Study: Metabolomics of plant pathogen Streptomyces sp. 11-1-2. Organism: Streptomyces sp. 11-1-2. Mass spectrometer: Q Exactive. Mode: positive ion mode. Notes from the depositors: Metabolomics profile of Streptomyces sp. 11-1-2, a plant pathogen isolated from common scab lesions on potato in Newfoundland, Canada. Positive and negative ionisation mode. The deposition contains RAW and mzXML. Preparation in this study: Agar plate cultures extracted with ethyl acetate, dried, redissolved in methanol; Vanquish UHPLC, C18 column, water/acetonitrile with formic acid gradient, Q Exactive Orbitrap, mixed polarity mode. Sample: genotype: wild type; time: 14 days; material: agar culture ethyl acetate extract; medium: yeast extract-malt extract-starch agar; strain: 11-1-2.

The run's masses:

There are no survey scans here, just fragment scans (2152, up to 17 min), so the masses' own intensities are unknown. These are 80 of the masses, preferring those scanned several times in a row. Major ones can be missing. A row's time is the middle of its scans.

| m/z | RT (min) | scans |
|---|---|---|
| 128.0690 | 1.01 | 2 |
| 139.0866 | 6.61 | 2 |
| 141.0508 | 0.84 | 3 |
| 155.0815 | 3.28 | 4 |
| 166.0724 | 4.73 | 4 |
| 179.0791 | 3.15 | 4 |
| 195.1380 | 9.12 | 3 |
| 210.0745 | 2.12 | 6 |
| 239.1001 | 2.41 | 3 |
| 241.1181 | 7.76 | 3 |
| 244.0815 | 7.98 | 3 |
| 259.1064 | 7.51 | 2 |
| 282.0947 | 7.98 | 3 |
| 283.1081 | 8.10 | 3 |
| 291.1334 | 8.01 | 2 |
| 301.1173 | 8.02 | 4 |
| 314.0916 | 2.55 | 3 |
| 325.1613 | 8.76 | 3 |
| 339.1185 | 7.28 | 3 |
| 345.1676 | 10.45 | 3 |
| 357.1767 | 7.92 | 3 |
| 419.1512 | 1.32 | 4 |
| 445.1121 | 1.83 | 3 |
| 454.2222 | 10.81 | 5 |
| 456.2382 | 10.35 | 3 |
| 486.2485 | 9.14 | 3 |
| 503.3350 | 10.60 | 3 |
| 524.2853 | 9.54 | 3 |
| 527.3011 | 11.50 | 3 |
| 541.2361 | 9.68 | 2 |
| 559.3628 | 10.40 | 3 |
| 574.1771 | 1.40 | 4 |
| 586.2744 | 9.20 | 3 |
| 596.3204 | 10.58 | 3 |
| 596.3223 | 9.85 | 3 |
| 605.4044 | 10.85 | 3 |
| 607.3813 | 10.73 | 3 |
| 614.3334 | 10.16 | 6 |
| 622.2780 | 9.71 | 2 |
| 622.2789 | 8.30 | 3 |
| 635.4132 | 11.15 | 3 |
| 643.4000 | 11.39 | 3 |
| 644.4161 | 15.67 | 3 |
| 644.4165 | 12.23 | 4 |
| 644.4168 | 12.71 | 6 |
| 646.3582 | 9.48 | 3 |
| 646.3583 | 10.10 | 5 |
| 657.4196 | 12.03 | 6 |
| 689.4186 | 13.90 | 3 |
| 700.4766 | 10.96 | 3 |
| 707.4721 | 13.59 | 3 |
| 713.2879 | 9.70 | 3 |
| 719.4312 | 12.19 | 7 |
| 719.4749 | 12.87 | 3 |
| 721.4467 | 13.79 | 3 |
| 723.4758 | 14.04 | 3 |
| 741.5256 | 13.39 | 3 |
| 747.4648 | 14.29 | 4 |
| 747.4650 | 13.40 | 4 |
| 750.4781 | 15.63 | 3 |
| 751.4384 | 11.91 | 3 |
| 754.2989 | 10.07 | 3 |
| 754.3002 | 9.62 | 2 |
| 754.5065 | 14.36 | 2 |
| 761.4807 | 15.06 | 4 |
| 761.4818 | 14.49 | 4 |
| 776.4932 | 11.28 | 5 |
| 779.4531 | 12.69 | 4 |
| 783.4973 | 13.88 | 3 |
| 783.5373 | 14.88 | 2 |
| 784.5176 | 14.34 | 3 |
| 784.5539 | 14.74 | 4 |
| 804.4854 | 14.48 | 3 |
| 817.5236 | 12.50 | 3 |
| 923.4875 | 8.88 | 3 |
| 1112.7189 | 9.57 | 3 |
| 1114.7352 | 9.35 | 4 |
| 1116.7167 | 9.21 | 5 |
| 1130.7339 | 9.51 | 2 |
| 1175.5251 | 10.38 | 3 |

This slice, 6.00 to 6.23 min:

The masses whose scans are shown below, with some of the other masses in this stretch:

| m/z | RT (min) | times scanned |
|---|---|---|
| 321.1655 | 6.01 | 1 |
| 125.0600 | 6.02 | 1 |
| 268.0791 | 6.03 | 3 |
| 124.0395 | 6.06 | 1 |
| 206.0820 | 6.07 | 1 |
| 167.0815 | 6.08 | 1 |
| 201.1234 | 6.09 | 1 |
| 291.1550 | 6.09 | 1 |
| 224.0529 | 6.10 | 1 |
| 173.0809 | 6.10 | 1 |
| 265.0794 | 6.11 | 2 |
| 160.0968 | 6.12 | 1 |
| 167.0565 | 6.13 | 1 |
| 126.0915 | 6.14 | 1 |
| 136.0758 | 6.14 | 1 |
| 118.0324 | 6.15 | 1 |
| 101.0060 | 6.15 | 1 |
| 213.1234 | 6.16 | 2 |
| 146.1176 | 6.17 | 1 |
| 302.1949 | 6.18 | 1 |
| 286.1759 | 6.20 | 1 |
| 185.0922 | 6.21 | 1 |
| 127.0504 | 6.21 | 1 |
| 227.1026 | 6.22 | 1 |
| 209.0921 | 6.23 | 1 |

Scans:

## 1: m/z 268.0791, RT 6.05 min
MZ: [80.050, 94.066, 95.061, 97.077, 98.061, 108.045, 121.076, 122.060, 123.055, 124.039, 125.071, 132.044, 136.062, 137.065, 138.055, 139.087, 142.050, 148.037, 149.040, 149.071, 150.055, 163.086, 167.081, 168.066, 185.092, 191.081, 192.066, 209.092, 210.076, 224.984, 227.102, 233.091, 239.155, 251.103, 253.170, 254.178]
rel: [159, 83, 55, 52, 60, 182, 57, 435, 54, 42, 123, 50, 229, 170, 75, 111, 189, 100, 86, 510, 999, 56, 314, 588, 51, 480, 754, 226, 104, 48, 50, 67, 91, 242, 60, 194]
Fragments with one fitting formula: 168.066 C8H10NO3+, 163.086 C9H11N2O+, 142.050 C6H8NO3+, 138.055 C7H8NO2+, 136.062 C5H6N5+, 132.044 C8H6NO+, 125.071 C6H9N2O+, 123.055 C6H7N2O+, 122.060 C7H8NO+, 121.076 C7H9N2+, 108.045 C6H6NO+, 97.077 C5H9N2+, 95.061 C5H7N2+, 94.066 C6H8N+. Commonly read as 136.062 (protonated adenine), though other structures fit.

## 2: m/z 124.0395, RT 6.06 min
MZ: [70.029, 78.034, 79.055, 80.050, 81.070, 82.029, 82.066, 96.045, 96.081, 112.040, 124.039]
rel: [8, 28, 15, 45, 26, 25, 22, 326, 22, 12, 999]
[M+H]+ of C6H5NO2; probably nicotinic acid, O=C(O)c1cccnc1 or a near isomer. Estimated probability 0.72.
Structure candidates for C6H5NO2 [M+H]+, most likely first: nicotinic acid, O=C(O)c1cccnc1: 0.18; Isonicotinic acid, O=C(O)c1ccncc1: 0.07; 1,4-dihydrofuro[3,4-b]pyrrol-6-one, O=C1OCc2cc[nH]c21: 0.03; something else: 0.72
Peaks: 124.039: C6H6NO2+ precursor; 96.045: C5H6NO+ loss of CO; 82.029: C4H4NO+ loss of C2H2O; 80.050: C5H6N+ loss of CO2; 78.034: C5H4N+ loss of CH2O2

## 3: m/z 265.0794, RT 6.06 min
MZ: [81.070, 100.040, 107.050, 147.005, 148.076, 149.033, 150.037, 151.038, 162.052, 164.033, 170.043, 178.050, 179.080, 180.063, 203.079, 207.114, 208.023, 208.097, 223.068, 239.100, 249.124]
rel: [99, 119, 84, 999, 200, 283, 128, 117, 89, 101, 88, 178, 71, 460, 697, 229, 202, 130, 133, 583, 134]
Best ion formula, uncertain: C10H14N2NaO5+. Estimated probability 0.63.
Peaks: 203.079: C9H12N2NaO2+ loss of CH2O3; 180.063: C7H11NNaO3+ loss of C3H3NO2; 179.080: C7H12N2NaO2+ loss of C3H2O3; 178.050: C9H8NO3+; 170.043: C5H9NNaO4+ loss of C5H5NO; 164.033: C6H7NNaO3+; 162.052: C7H9NNaO2+; 149.033: C5H6N2NaO2+; 148.076: C9H10NO+; 147.005: C6H4NaO3+; 100.040: C4H6NO2+; 81.070: C6H9+

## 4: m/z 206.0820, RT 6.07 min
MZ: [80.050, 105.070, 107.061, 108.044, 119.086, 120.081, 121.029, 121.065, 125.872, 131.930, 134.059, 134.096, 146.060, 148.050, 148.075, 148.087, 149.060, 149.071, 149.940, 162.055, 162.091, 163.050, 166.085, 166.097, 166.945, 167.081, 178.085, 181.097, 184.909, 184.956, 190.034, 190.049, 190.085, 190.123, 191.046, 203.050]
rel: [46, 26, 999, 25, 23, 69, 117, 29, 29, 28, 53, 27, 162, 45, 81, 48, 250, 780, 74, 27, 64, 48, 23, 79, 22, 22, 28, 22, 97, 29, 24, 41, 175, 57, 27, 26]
Neutral losses: C2H4O2 to 146.060. Fragments with one fitting formula: 146.060 C9H8NO+, 120.081 C8H10N+.

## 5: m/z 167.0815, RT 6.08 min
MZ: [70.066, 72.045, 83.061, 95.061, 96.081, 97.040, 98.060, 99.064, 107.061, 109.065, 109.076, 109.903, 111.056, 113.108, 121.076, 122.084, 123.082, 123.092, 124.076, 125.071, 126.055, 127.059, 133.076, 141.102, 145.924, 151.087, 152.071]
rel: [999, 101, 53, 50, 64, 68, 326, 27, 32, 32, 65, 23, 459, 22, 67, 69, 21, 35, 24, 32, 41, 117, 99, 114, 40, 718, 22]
Composition C8H11N2O2+; not identified further. Estimated probability 0.95.
Peaks: 126.055: C6H8NO2+ loss of C2H3N; 121.076: C7H9N2+ loss of CH2O2; 111.056: C5H7N2O+ loss of C3H4O; 109.076: C6H9N2+ loss of C2H2O2; 98.060: C5H8NO+ loss of C3H3NO; 97.040: C4H5N2O+ loss of C4H6O; 96.081: C6H10N+ loss of C2HNO2; 95.061: C5H7N2+ loss of C3H4O2; 83.061: C4H7N2+ loss of C4H4O2; 72.045: C3H6NO+ loss of C5H5NO; 70.066: C4H8N+ loss of C4H3NO2

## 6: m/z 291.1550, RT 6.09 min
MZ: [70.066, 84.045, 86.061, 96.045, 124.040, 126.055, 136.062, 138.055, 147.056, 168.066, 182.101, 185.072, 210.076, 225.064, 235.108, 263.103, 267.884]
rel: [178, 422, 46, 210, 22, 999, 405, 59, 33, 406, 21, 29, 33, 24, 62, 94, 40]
Best ion formula, uncertain: C12H23N2O6+. Estimated probability 0.64.
Peaks: 138.055: C7H8NO2+; 126.055: C6H8NO2+; 96.045: C5H6NO+; 86.061: C4H8NO+; 84.045: C4H6NO+; 70.066: C4H8N+

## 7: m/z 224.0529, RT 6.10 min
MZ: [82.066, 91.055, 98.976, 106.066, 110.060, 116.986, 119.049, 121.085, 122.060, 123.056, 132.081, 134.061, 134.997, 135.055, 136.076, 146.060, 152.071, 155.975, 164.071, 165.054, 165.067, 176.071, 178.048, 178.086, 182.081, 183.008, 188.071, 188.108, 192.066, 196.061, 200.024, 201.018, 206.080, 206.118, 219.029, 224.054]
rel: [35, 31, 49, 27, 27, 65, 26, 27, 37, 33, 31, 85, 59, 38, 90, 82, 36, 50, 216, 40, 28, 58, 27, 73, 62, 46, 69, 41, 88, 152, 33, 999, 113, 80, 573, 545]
Best ion formula, uncertain: C8H11NNaO5+. This ion alone may not settle the call. Much of the strong signal is not assigned to this ion.

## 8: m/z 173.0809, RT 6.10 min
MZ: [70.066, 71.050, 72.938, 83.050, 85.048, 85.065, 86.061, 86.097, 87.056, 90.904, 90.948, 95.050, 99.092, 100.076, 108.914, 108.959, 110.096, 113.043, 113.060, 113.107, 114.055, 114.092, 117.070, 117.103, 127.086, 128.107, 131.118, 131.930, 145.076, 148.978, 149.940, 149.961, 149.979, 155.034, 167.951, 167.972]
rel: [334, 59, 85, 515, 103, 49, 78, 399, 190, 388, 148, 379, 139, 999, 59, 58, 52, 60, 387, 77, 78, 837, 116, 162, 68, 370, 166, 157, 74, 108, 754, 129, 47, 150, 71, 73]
Neutral losses: C2H4O2 to 113.060. Fragments with one fitting formula: 145.076 C9H9N2+, 127.086 C6H11N2O+, 114.055 C5H8NO2+, 113.060 C6H9O2+, 110.096 C7H12N+, 100.076 C5H10NO+, 99.092 C5H11N2+, 95.050 C6H7O+, 83.050 C5H7O+, 71.050 C4H7O+.

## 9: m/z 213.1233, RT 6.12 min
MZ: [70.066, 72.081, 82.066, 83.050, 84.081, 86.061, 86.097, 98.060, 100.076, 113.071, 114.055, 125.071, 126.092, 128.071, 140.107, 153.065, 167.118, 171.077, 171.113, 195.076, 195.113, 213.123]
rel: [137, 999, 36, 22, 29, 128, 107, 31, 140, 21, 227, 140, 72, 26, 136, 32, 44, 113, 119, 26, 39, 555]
Likely formula C10H16N2O3 ([M+H]+, ion C10H17N2O3+). Estimated probability 0.73.
Structure candidates for C10H16N2O3 [M+H]+, most likely first: CC(C)C1NC(=O)C2C(O)CCN2C1=O: 0.17; staphyloamide B, CC(C)C1NC(=O)C2(O)CCCN2C1=O: 0.11; CC(C)C1NC(=O)C2CC(O)CN2C1=O: 0.10; something else: 0.62
Peaks: 213.123: C10H17N2O3+ precursor; 171.113: C8H15N2O2+ loss of C2H2O; 171.077: C7H11N2O3+ loss of C3H6; 167.118: C9H15N2O+ loss of CH2O2; 140.107: C8H14NO+ loss of C2H3NO2; 126.092: C7H12NO+ loss of C3H5NO2; 125.071: C6H9N2O+ loss of C4H8O2; 114.055: C5H8NO2+ loss of C5H9NO; 100.076: C5H10NO+; 86.097: C5H12N+; 86.061: C4H8NO+; 72.081: C4H10N+; 70.066: C4H8N+

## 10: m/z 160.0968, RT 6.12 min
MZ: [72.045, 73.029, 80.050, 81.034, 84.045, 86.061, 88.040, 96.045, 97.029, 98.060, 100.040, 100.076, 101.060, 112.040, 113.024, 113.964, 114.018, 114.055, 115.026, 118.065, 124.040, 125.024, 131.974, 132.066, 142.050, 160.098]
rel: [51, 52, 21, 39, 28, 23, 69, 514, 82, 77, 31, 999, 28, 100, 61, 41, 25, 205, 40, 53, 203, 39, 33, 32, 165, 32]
Likely formula C7H13NO3 ([M+H]+, ion C7H14NO3+). Estimated probability 0.90.
Structure candidates for C7H13NO3 [M+H]+, most likely first: C2:0 N-Acyl 5-aminovaleric acid, CC(=O)NCCCCC(=O)O: 0.10; something else: 0.90
Peaks: 160.098: C7H14NO3+ precursor; 114.055: C5H8NO2+ loss of C2H6O; 112.040: C5H6NO2+; 100.076: C5H10NO+ loss of C2H4O2; 98.060: C5H8NO+ loss of C2H6O2; 97.029: C5H5O2+; 96.045: C5H6NO+; 88.040: C3H6NO2+ loss of C4H8O; 73.029: C3H5O2+ loss of C4H9NO; 72.045: C3H6NO+ loss of C4H8O2

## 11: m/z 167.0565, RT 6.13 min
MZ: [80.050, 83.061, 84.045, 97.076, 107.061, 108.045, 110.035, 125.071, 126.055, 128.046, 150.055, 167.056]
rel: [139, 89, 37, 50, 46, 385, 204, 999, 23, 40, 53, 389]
Composition C6H7N4O2+; not identified further. A better scan would help confirm this.

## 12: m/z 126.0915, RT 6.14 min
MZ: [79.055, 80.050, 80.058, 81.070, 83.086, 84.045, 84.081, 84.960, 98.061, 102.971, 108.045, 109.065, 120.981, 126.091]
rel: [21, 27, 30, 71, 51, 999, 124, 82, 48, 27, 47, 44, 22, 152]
Likely formula C7H11NO ([M+H]+, ion C7H12NO+). Estimated probability 0.85.
Peaks: 126.091: C7H12NO+ precursor; 109.065: C7H9O+ loss of NH3; 98.061: C5H8NO+ loss of C2H4; 84.081: C5H10N+ loss of C2H2O; 84.045: C4H6NO+ loss of C3H6; 83.086: C6H11+ loss of HNCO; 81.070: C6H9+ loss of CH3NO

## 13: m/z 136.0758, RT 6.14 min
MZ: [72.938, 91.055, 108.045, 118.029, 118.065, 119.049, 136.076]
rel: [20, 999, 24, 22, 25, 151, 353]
Composition C8H10NO+; not identified further. Estimated probability 1.00.
Peaks: 136.076: C8H10NO+ precursor; 119.049: C8H7O+ loss of NH3; 91.055: C7H7+ loss of CH3NO

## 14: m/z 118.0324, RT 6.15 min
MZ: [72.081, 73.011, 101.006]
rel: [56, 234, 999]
Composition C4H8NOS+; not identified further. Estimated probability 0.94.
Peaks: 101.006: C4H5OS+ loss of NH3; 73.011: C3H5S+ loss of CH3NO

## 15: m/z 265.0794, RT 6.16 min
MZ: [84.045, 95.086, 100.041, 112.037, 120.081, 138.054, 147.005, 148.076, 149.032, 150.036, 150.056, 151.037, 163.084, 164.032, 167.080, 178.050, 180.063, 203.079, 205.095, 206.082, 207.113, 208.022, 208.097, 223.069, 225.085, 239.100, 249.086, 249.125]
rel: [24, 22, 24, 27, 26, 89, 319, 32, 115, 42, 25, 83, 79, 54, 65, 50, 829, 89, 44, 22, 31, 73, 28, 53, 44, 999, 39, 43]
Best ion formula, uncertain: C10H14N2NaO5+. Estimated probability 0.63.
Peaks: 223.069: C8H12N2NaO4+ loss of C2H2O; 208.022: C7H7NNaO5+ loss of C3H7N; 203.079: C9H12N2NaO2+ loss of CH2O3; 180.063: C7H11NNaO3+ loss of C3H3NO2; 178.050: C9H8NO3+; 167.080: C6H12N2NaO2+ loss of C4H2O3; 164.032: C6H7NNaO3+; 163.084: C7H12N2NaO+; 151.037: C6H8NaO3+; 149.032: C5H6N2NaO2+; 147.005: C6H4NaO3+; 138.054: C5H9NNaO2+

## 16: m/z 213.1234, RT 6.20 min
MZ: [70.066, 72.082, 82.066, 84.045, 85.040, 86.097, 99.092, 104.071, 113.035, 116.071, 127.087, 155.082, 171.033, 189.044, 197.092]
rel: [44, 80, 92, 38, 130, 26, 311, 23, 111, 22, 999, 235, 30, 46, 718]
Composition C10H17N2O3+; not identified further. Estimated probability 0.98.
Peaks: 197.092: C9H13N2O3+ loss of CH4; 155.082: C7H11N2O2+ loss of C3H6O; 127.087: C6H11N2O+ loss of C4H6O2; 113.035: C4H5N2O2+; 99.092: C5H11N2+; 85.040: C3H5N2O+; 82.066: C5H8N+; 72.082: C4H10N+; 70.066: C4H8N+

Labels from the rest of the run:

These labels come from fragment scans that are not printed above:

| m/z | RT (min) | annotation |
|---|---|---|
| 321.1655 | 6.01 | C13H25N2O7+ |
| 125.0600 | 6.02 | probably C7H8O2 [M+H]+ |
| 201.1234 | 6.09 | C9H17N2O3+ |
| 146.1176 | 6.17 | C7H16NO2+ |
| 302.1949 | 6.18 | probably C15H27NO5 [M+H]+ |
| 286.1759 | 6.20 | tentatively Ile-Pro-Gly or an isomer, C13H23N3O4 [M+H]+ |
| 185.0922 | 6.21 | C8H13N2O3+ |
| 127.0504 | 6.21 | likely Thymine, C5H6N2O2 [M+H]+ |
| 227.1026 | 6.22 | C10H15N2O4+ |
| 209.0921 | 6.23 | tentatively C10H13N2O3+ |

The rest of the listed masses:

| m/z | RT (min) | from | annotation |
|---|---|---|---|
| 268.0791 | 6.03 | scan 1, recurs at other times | unassigned (perhaps background, or a peak's tail) |
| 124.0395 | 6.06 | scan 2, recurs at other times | likely nicotinic acid or an isomer, C6H5NO2 [M+H]+ (perhaps background, or a peak's tail) |
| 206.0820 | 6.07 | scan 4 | unassigned |
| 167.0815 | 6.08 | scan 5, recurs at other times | C8H11N2O2+ (perhaps background, or a peak's tail) |
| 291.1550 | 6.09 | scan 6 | tentatively C12H23N2O6+ |
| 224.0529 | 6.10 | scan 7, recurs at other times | tentatively C8H11NNaO5+ (the spectrum may be mixed) (perhaps background, or a peak's tail) |
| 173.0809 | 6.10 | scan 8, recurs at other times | unassigned (perhaps background, or a peak's tail) |
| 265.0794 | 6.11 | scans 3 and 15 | tentatively C10H14N2NaO5+ |
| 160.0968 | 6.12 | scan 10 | probably C7H13NO3 [M+H]+ |
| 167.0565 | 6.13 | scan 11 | probably C6H7N4O2+ |
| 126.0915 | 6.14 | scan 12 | probably C7H11NO [M+H]+ |
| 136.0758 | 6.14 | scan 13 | C8H10NO+ |
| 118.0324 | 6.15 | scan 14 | C4H8NOS+ |
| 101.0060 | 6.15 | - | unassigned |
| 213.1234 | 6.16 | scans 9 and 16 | probably C10H16N2O3 [M+H]+ |